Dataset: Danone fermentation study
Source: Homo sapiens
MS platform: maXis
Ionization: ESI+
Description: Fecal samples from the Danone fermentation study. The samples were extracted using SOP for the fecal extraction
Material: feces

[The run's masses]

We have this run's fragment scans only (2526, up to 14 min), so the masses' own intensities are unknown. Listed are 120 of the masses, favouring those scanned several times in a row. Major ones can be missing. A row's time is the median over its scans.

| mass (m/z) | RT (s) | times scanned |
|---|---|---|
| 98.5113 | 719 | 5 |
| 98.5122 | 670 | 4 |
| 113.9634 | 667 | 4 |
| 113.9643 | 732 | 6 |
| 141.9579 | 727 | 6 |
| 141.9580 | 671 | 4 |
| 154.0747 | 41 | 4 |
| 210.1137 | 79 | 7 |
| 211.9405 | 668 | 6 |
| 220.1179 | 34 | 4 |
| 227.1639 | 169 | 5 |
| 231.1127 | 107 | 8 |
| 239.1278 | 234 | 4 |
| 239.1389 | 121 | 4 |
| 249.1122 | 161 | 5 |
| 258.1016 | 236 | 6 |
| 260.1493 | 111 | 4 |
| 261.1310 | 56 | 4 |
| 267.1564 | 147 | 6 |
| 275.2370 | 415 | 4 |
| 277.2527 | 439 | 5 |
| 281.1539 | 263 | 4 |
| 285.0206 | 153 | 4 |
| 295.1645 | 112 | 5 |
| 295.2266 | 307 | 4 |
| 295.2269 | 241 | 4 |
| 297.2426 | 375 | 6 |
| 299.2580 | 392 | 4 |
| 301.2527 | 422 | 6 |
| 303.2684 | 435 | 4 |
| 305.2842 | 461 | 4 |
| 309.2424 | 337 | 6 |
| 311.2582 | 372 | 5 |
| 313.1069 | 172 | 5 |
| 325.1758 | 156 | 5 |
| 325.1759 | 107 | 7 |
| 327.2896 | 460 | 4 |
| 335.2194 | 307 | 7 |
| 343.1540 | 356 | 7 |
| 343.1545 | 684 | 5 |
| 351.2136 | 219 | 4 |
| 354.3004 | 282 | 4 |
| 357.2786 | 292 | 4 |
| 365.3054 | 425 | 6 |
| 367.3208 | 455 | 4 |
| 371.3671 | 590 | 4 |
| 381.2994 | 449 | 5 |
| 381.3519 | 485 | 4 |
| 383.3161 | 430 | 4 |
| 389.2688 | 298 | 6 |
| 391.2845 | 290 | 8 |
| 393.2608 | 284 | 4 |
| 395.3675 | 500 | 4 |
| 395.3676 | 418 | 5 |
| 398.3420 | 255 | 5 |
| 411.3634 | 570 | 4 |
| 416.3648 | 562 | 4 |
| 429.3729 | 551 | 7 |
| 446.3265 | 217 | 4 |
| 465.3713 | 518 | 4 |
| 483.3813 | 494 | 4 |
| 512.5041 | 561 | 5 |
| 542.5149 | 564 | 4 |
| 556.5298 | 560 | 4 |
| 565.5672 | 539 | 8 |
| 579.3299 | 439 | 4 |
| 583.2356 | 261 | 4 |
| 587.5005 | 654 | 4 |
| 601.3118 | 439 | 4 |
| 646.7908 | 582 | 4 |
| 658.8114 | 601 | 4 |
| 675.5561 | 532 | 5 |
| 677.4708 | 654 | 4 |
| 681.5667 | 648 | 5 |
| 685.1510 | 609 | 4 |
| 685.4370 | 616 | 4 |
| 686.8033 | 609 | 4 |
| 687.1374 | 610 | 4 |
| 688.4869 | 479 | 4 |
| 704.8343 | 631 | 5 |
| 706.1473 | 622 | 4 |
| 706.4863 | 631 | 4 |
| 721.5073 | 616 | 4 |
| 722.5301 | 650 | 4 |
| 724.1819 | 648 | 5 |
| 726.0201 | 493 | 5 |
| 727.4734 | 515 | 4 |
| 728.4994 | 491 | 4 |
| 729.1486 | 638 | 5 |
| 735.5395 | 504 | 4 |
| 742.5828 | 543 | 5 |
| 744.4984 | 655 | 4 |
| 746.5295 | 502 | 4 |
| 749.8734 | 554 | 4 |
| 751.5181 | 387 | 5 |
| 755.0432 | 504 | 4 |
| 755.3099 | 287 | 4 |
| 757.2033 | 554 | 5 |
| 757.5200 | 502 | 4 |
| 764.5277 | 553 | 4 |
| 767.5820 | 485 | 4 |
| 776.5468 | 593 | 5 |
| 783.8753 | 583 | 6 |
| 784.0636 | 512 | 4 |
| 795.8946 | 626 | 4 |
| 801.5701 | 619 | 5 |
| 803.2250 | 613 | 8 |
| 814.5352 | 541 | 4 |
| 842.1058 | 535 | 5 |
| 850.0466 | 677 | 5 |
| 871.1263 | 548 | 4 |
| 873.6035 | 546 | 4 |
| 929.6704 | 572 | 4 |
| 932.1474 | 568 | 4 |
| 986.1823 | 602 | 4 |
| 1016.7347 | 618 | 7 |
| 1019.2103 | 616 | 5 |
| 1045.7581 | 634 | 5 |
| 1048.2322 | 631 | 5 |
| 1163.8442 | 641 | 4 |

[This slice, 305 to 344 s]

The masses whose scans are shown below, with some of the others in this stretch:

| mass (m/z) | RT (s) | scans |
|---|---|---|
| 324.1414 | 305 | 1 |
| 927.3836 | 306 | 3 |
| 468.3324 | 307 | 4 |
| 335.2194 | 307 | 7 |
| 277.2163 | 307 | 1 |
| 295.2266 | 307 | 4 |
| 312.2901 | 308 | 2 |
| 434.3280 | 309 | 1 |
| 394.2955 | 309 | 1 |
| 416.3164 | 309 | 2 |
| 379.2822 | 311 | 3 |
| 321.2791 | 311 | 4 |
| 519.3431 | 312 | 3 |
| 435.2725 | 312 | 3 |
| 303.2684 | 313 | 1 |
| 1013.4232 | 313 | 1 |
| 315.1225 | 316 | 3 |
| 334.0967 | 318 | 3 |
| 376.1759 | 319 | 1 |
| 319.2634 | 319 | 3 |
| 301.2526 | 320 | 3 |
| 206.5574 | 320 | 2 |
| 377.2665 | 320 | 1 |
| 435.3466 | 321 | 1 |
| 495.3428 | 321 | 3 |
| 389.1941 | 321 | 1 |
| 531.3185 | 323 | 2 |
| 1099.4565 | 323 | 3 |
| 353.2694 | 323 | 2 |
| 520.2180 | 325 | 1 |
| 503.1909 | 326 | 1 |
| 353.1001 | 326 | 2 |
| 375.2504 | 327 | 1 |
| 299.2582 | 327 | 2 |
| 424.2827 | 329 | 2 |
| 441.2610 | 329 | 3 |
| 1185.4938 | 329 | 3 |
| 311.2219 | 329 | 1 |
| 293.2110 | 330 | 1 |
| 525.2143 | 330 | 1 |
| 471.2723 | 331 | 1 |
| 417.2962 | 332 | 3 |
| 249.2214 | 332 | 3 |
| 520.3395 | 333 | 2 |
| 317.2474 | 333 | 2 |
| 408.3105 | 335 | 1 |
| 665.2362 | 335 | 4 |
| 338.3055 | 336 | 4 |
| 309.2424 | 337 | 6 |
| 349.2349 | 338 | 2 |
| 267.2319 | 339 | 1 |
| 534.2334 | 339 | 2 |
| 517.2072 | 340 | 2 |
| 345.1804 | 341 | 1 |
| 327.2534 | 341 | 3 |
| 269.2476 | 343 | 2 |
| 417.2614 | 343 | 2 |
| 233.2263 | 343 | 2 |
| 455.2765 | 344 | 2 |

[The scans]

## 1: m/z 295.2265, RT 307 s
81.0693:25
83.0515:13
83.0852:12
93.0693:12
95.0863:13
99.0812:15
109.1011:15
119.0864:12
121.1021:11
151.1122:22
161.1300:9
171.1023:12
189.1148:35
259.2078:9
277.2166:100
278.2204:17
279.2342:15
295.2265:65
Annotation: Ion formula C18H31O3+; adduct and structure open.
Peaks: 295.2265 C18H31O3+ (precursor); 277.2166 C18H29O2+ (loss of H2O); 171.1023 C9H15O3+ (loss of C9H16); 151.1122 C10H15O+ (loss of C8H16O2); 109.1011 C8H13+ (loss of C10H18O3); 99.0812 C6H11O+ (loss of C12H20O2); 95.0863 C7H11+; 93.0693 C7H9+; 83.0852 C6H11+; 81.0693 C6H9+

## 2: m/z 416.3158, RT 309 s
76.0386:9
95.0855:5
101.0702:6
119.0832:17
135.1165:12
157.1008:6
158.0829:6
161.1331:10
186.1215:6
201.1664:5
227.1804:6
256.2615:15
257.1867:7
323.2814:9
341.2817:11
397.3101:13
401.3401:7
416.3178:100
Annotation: Ion formula probably C26H42NO3+.

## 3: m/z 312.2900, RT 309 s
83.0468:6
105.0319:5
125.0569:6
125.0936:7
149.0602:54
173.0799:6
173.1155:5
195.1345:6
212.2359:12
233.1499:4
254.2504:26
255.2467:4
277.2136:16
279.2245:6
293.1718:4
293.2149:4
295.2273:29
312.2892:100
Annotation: Ion formula C19H38NO2+; adduct and structure open.

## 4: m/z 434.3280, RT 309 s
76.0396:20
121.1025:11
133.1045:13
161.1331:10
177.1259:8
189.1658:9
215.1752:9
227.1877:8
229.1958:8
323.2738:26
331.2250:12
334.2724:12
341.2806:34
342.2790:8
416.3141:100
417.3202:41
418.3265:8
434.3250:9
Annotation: Ion formula probably C26H44NO4+. Another ion of the same compound would help confirm this.
Peaks: 434.3250 C26H44NO4+ (precursor); 416.3141 C26H42NO3+ (loss of H2O); 342.2790 C23H36NO+ (loss of C3H8O3); 334.2724 C21H36NO2+ (loss of C5H8O2); 331.2250 C21H31O3+ (loss of C5H13NO); 323.2738 C24H35+; 229.1958 C17H25+; 161.1331 C12H17+; 76.0396 C2H6NO2+

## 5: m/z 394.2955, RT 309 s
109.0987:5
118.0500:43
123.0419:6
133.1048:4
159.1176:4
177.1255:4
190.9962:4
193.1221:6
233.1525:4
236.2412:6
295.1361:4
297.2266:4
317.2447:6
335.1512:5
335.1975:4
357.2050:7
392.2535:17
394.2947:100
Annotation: Ion formula probably C23H40NO4+.

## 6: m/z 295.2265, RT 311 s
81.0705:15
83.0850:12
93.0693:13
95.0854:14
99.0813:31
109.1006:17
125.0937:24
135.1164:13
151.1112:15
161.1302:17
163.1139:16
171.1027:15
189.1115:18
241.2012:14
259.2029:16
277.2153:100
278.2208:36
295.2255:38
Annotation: Ion formula C18H31O3+; adduct and structure open.
Peaks: 295.2255 C18H31O3+ (precursor); 277.2153 C18H29O2+ (loss of H2O); 151.1112 C10H15O+ (loss of C8H16O2); 135.1164 C10H15+ (loss of C8H16O3); 109.1006 C8H13+ (loss of C10H18O3); 99.0813 C6H11O+ (loss of C12H20O2); 95.0854 C7H11+; 93.0693 C7H9+; 83.0850 C6H11+; 81.0705 C6H9+

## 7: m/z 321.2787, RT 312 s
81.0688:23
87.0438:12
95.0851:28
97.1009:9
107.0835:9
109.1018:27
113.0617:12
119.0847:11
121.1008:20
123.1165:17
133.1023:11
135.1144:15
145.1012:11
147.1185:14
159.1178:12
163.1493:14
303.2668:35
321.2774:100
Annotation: Tentatively the lipid FA 21:3 (C21H36O2, [M+H]+).
Peaks: 321.2774 C21H37O2+ (precursor); 303.2668 C21H35O+ (loss of H2O); 145.1012 C11H13+; 123.1165 C9H15+ (loss of C12H22O2); 121.1008 C9H13+; 119.0847 C9H11+; 109.1018 C8H13+; 97.1009 C7H13+; 95.0851 C7H11+; 87.0438 C4H7O2+; 81.0688 C6H9+

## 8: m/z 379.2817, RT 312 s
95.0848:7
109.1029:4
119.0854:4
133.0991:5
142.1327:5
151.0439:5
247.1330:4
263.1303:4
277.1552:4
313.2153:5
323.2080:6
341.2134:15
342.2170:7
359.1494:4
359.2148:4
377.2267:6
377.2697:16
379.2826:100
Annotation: Low-mass fragments fit 119.0854 C9H11+, 95.0848 C7H11+.

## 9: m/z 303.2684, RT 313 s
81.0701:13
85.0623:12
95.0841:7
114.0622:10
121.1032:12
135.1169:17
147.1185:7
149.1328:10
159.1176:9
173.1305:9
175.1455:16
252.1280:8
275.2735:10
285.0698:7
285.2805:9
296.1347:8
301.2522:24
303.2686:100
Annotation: Ion formula C21H35O+; adduct and structure open.

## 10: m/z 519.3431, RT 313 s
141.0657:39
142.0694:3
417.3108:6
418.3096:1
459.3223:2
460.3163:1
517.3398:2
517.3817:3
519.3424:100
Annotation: Low-mass fragments fit 141.0657 C6H9N2O2+. Candidate ion formulas, none certain: C29H47N2O6+ 0.26.

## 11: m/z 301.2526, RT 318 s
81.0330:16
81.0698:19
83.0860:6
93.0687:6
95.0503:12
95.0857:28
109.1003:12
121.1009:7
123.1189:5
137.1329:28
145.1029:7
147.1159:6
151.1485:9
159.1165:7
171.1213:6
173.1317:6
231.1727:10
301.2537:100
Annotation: Ion formula C21H33O+; adduct and structure open.
Chance of each structure for C21H32O [M+H]+: Allylestrenol, C=CCC1(O)CCC2C3CCC4=CCCCC4C3CCC21C 0.14; CC(=O)C=C(C)C=CC=C(C)CCC1=C(C)CCCC1(C)C 0.04; none of these 0.82
Peaks: 301.2537 C21H33O+ (precursor); 173.1317 C13H17+ (loss of C8H16O); 159.1165 C12H15+ (loss of C9H18O); 151.1485 C11H19+ (loss of C10H14O); 147.1159 C11H15+ (loss of C10H18O); 137.1329 C10H17+ (loss of C11H16O); 121.1009 C9H13+ (loss of C12H20O); 109.1003 C8H13+ (loss of C13H20O); 95.0857 C7H11+; 83.0860 C6H11+; 81.0698 C6H9+; 81.0330 C5H5O+

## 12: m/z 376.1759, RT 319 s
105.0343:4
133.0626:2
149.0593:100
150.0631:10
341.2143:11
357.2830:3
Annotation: [M+NH4]+ of C20H22O6; best candidate, uncertain: Triethylene glycol dibenzoate, O=C(OCCOCCOCCOC(=O)c1ccccc1)c1ccccc1. This scan alone may not settle the call.
Chance of each structure for C20H22O6 [M+NH4]+: Triethylene glycol dibenzoate, O=C(OCCOCCOCCOC(=O)c1ccccc1)c1ccccc1 0.62; none of these 0.38
Peaks: 149.0593 C9H9O2+

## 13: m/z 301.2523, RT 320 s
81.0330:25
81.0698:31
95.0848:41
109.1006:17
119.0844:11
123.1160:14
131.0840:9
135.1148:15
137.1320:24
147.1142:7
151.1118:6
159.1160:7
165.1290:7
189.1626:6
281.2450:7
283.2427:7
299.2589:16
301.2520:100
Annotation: Ion formula C21H33O+; adduct and structure open.
Peaks: 301.2520 C21H33O+ (precursor); 283.2427 C21H31+ (loss of H2O); 189.1626 C14H21+ (loss of C7H12O); 159.1160 C12H15+ (loss of C9H18O); 151.1118 C10H15O+ (loss of C11H18); 137.1320 C10H17+ (loss of C11H16O); 123.1160 C9H15+ (loss of C12H18O); 119.0844 C9H11+ (loss of C12H22O); 109.1006 C8H13+ (loss of C13H20O); 95.0848 C7H11+; 81.0698 C6H9+; 81.0330 C5H5O+

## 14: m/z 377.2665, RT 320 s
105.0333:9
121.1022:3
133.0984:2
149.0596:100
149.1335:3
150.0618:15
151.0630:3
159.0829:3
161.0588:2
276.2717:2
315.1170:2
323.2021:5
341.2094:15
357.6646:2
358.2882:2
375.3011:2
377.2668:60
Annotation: Candidate ion formulas, none certain: C23H37O4+ 0.23.

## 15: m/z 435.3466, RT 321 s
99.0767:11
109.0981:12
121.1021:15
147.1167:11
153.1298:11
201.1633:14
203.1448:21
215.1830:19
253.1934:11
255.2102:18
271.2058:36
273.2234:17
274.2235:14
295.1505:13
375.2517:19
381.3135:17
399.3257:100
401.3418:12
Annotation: Ion formula C27H47O4+; adduct and structure open.

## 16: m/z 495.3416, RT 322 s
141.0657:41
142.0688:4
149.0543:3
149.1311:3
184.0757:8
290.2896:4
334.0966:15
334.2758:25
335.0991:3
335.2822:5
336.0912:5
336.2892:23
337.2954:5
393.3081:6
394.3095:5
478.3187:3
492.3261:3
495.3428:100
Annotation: Ion formula probably C27H47N2O6+. This scan alone may not settle the call.
Peaks: 495.3428 C27H47N2O6+ (precursor); 336.2892 C21H38NO2+ (loss of C6H9NO4); 184.0757 C12H10NO+; 141.0657 C6H9N2O2+

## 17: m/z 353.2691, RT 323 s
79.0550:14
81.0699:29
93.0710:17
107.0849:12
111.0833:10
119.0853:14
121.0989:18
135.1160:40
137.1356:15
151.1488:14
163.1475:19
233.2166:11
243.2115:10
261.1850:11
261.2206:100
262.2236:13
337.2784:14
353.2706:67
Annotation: Candidate ion formulas, none certain: C21H37O4+ 0.91. Top candidate: [M+H]+ of C21H36O4. If C21H37O4+: fragments: 261.2206 C18H29O+, 243.2115 C18H27+, 163.1475 C12H19+, 151.1488 C11H19+, 135.1160 C10H15+, 119.0853 C9H11+, 107.0849 C8H11+, 81.0699 C6H9+, 79.0550 C6H7+.

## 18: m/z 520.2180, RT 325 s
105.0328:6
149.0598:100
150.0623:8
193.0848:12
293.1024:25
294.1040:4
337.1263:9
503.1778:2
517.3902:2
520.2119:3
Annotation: Ion C26H34NO10+, likely [M+NH4]+ of C26H30O10; structure open. Likely class: Benzene and substituted derivatives.
Chance of each structure for C26H30O10 [M+NH4]+: O=C(CCC(=O)OCCOCCOC(=O)c1ccccc1)OCCOCCOC(=O)c1ccccc1 (in silico) 0.23; none of these 0.77
Peaks: 520.2119 C26H34NO10+ (precursor); 337.1263 C17H21O7+ (loss of C9H13NO3); 293.1024 C15H17O6+; 193.0848 C11H13O3+; 149.0598 C9H9O2+; 105.0328 C7H5O+

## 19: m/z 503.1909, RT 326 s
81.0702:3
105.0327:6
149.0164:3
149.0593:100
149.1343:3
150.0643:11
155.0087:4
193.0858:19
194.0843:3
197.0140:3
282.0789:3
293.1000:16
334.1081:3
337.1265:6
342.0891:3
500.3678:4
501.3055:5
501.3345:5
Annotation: Comes out with scan 18, and the two masses fit one molecule, C26H30O10, as [M+NH4]+ there and [M+H]+ here. The ion is then C26H31O10+.
Chance of each structure for C26H30O10 [M+H]+: O=C(CCC(=O)OCCOCCOC(=O)c1ccccc1)OCCOCCOC(=O)c1ccccc1 (in silico) 0.22; none of these 0.78
Peaks: 337.1265 C17H21O7+ (loss of C9H10O3); 293.1000 C15H17O6+; 193.0858 C11H13O3+; 149.0593 C9H9O2+; 105.0327 C7H5O+

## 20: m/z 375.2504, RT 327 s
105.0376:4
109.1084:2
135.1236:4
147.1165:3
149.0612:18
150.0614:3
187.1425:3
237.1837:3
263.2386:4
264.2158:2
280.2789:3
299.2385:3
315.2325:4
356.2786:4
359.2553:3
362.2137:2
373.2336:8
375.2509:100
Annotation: Ion formula probably C21H36NaO4+. This scan alone may not settle the call.

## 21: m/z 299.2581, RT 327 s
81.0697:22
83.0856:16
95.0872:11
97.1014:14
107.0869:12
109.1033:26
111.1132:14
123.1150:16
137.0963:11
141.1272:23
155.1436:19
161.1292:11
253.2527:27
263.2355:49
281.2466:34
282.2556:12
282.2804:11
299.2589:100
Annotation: Ion formula C18H35O3+; adduct and structure open.
Chance of each structure for C18H34O3 [M+H]+: FA 18:1+1O, CCCCCCCCC1OC1CCCCCCCC(=O)O 0.11; none of these 0.89
Peaks: 299.2589 C18H35O3+ (precursor); 281.2466 C18H33O2+ (loss of H2O); 263.2355 C18H31O+ (loss of 2 H2O); 253.2527 C17H33O+ (loss of CH2O2); 155.1436 C10H19O+ (loss of C8H16O2); 141.1272 C9H17O+ (loss of C9H18O2); 137.0963 C9H13O+; 97.1014 C7H13+; 83.0856 C6H11+; 81.0697 C6H9+

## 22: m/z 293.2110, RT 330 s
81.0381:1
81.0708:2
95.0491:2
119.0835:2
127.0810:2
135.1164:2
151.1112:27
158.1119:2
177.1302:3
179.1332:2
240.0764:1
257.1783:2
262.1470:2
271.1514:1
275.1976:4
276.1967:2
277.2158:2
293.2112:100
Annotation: Ion formula C18H29O3+; adduct and structure open.
Peaks: 293.2112 C18H29O3+ (precursor); 151.1112 C10H15O+ (loss of C8H14O2); 135.1164 C10H15+ (loss of C8H14O3); 95.0491 C6H7O+ (loss of C12H22O2)

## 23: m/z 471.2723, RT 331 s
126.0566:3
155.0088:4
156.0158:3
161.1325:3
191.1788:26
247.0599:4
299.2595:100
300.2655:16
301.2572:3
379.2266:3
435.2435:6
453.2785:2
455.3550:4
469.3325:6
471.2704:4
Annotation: Ion formula C21H44O9P+; adduct and structure open.

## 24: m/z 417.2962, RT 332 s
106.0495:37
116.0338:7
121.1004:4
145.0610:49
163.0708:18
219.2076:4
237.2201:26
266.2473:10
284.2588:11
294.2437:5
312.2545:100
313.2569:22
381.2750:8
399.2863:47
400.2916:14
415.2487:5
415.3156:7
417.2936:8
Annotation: Ion C21H41N2O6+, likely [M+H]+ of C21H40N2O6; structure open. Likely class: Carboxylic acids and derivatives.
Chance of each structure for C21H40N2O6 [M+H]+: CCCCCCCCCCCCCC(O)CC(=O)NCC(=O)NC(CO)C(=O)O (in silico) 0.20; CC(C)CCCCCCCCCCC(O)CC(=O)NCC(=O)NC(CO)C(=O)O (in silico) 0.04; none of these 0.76
Peaks: 417.2936 C21H41N2O6+ (precursor); 399.2863 C21H39N2O5+ (loss of H2O); 381.2750 C21H37N2O4+ (loss of 2 H2O); 312.2545 C18H34NO3+ (loss of C3H7NO3); 294.2437 C18H32NO2+ (loss of C3H9NO4); 284.2588 C17H34NO2+ (loss of C4H7NO4); 266.2473 C17H32NO+ (loss of C4H9NO5); 237.2201 C16H29O+ (loss of C5H12N2O5); 219.2076 C11H27N2O2+ (loss of C10H14O4); 163.0708 C5H11N2O4+; 145.0610 C5H9N2O3+; 121.1004 C9H13+; 116.0338 C4H6NO3+; 106.0495 C3H8NO3+

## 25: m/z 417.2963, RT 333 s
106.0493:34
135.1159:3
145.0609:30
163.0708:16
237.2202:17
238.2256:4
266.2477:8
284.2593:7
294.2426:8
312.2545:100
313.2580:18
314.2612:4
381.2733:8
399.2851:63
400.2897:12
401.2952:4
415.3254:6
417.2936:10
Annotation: Ion C21H41N2O6+, likely [M+H]+ of C21H40N2O6; structure open. Likely class: Carboxylic acids and derivatives.
Chance of each structure for C21H40N2O6 [M+H]+: CCCCCCCCCCCCCC(O)CC(=O)NCC(=O)NC(CO)C(=O)O (in silico) 0.20; CC(C)CCCCCCCCCCC(O)CC(=O)NCC(=O)NC(CO)C(=O)O (in silico) 0.04; none of these 0.76
Peaks: 417.2936 C21H41N2O6+ (precursor); 399.2851 C21H39N2O5+ (loss of H2O); 381.2733 C21H37N2O4+ (loss of 2 H2O); 312.2545 C18H34NO3+ (loss of C3H7NO3); 294.2426 C18H32NO2+ (loss of C3H9NO4); 284.2593 C17H34NO2+ (loss of C4H7NO4); 266.2477 C17H32NO+ (loss of C4H9NO5); 237.2202 C16H29O+ (loss of C5H12N2O5); 163.0708 C5H11N2O4+; 145.0609 C5H9N2O3+; 106.0493 C3H8NO3+

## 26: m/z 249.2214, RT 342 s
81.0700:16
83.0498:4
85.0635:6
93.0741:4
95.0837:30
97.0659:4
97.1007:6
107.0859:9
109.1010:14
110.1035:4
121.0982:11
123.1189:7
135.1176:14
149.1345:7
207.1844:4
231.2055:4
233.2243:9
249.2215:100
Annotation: Ion formula C17H29O+; adduct and structure open.

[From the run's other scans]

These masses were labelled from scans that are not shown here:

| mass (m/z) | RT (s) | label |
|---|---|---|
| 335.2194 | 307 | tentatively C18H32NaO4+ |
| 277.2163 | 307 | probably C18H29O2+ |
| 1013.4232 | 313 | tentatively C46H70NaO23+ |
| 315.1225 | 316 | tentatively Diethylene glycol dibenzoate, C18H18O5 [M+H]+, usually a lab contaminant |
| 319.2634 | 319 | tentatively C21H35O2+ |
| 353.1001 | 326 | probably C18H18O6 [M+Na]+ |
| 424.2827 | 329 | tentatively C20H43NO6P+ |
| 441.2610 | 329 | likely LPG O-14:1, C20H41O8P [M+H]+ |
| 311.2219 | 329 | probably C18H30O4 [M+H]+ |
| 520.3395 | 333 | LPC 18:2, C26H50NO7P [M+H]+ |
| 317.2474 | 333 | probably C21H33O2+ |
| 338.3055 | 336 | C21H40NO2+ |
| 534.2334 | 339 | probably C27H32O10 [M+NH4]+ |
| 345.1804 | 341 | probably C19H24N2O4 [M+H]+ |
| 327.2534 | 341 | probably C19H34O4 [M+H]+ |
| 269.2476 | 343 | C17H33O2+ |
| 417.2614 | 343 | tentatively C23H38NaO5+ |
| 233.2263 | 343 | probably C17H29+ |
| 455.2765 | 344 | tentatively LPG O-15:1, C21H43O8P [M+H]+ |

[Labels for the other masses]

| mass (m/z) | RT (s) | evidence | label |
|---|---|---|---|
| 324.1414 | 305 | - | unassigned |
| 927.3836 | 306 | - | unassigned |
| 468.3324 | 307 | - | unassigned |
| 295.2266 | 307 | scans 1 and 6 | C18H31O3+ |
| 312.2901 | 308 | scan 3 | probably C19H38NO2+ |
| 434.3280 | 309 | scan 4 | tentatively C26H44NO4+ |
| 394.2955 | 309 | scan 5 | tentatively C23H40NO4+ |
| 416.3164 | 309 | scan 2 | tentatively C26H42NO3+ |
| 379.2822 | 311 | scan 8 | unassigned |
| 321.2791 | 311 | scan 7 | tentatively FA 21:3, C21H36O2 [M+H]+ |
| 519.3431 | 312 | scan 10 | unassigned |
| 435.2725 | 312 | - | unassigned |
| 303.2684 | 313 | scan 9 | probably C21H35O+ |
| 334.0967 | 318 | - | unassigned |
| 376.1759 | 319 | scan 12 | tentatively Triethylene glycol dibenzoate, C20H22O6 [M+NH4]+, usually a lab contaminant |
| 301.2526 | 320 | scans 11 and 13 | C21H33O+ |
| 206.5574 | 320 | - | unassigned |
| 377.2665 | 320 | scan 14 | unassigned |
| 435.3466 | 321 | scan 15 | probably C27H47O4+ |
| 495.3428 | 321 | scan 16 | tentatively C27H47N2O6+ |
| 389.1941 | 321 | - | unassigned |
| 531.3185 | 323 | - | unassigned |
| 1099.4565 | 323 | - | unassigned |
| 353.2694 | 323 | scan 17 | unassigned |
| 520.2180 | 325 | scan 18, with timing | probably [M+NH4]+ of the molecule that gives 503.1909 (C26H30O10) |
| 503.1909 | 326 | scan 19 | probably C26H30O10 [M+H]+ |
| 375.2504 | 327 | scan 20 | tentatively C21H36NaO4+ |
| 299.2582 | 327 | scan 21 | C18H35O3+ |
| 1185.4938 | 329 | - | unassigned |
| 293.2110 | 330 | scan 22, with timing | probably [M+H-H2O]+ of the molecule that gives 311.2219 (C18H30O4) |
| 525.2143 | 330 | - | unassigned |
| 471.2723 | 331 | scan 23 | probably C21H44O9P+ |
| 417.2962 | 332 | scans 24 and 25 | probably C21H40N2O6 [M+H]+ |
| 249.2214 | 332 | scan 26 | probably C17H29O+ |
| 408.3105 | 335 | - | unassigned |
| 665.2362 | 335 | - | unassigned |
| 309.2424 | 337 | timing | probably [M+H-H2O]+ of the molecule that gives 327.2534 (C19H34O4) |
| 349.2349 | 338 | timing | probably [M+Na]+ of the molecule that gives 327.2534 (C19H34O4) |
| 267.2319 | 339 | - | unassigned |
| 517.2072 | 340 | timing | probably [M+H]+ of the molecule that gives 534.2334 (C27H32O10) |

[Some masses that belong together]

- At 326 s, 2 masses probably come from one molecule, C26H30O10: 503.1909 [M+H]+ and 520.2180 [M+NH4]+.
- At 329 s, 2 masses probably come from one molecule, C18H30O4: 311.2219 [M+H]+ and 293.2110 [M+H-H2O]+.
- At 339 s, 2 masses probably come from one molecule, C27H32O10: 534.2334 [M+NH4]+ and 517.2072 [M+H]+.
- At 341 s, 3 masses probably come from one molecule, C19H34O4: 327.2534 [M+H]+, 349.2349 [M+Na]+ and 309.2424 [M+H-H2O]+.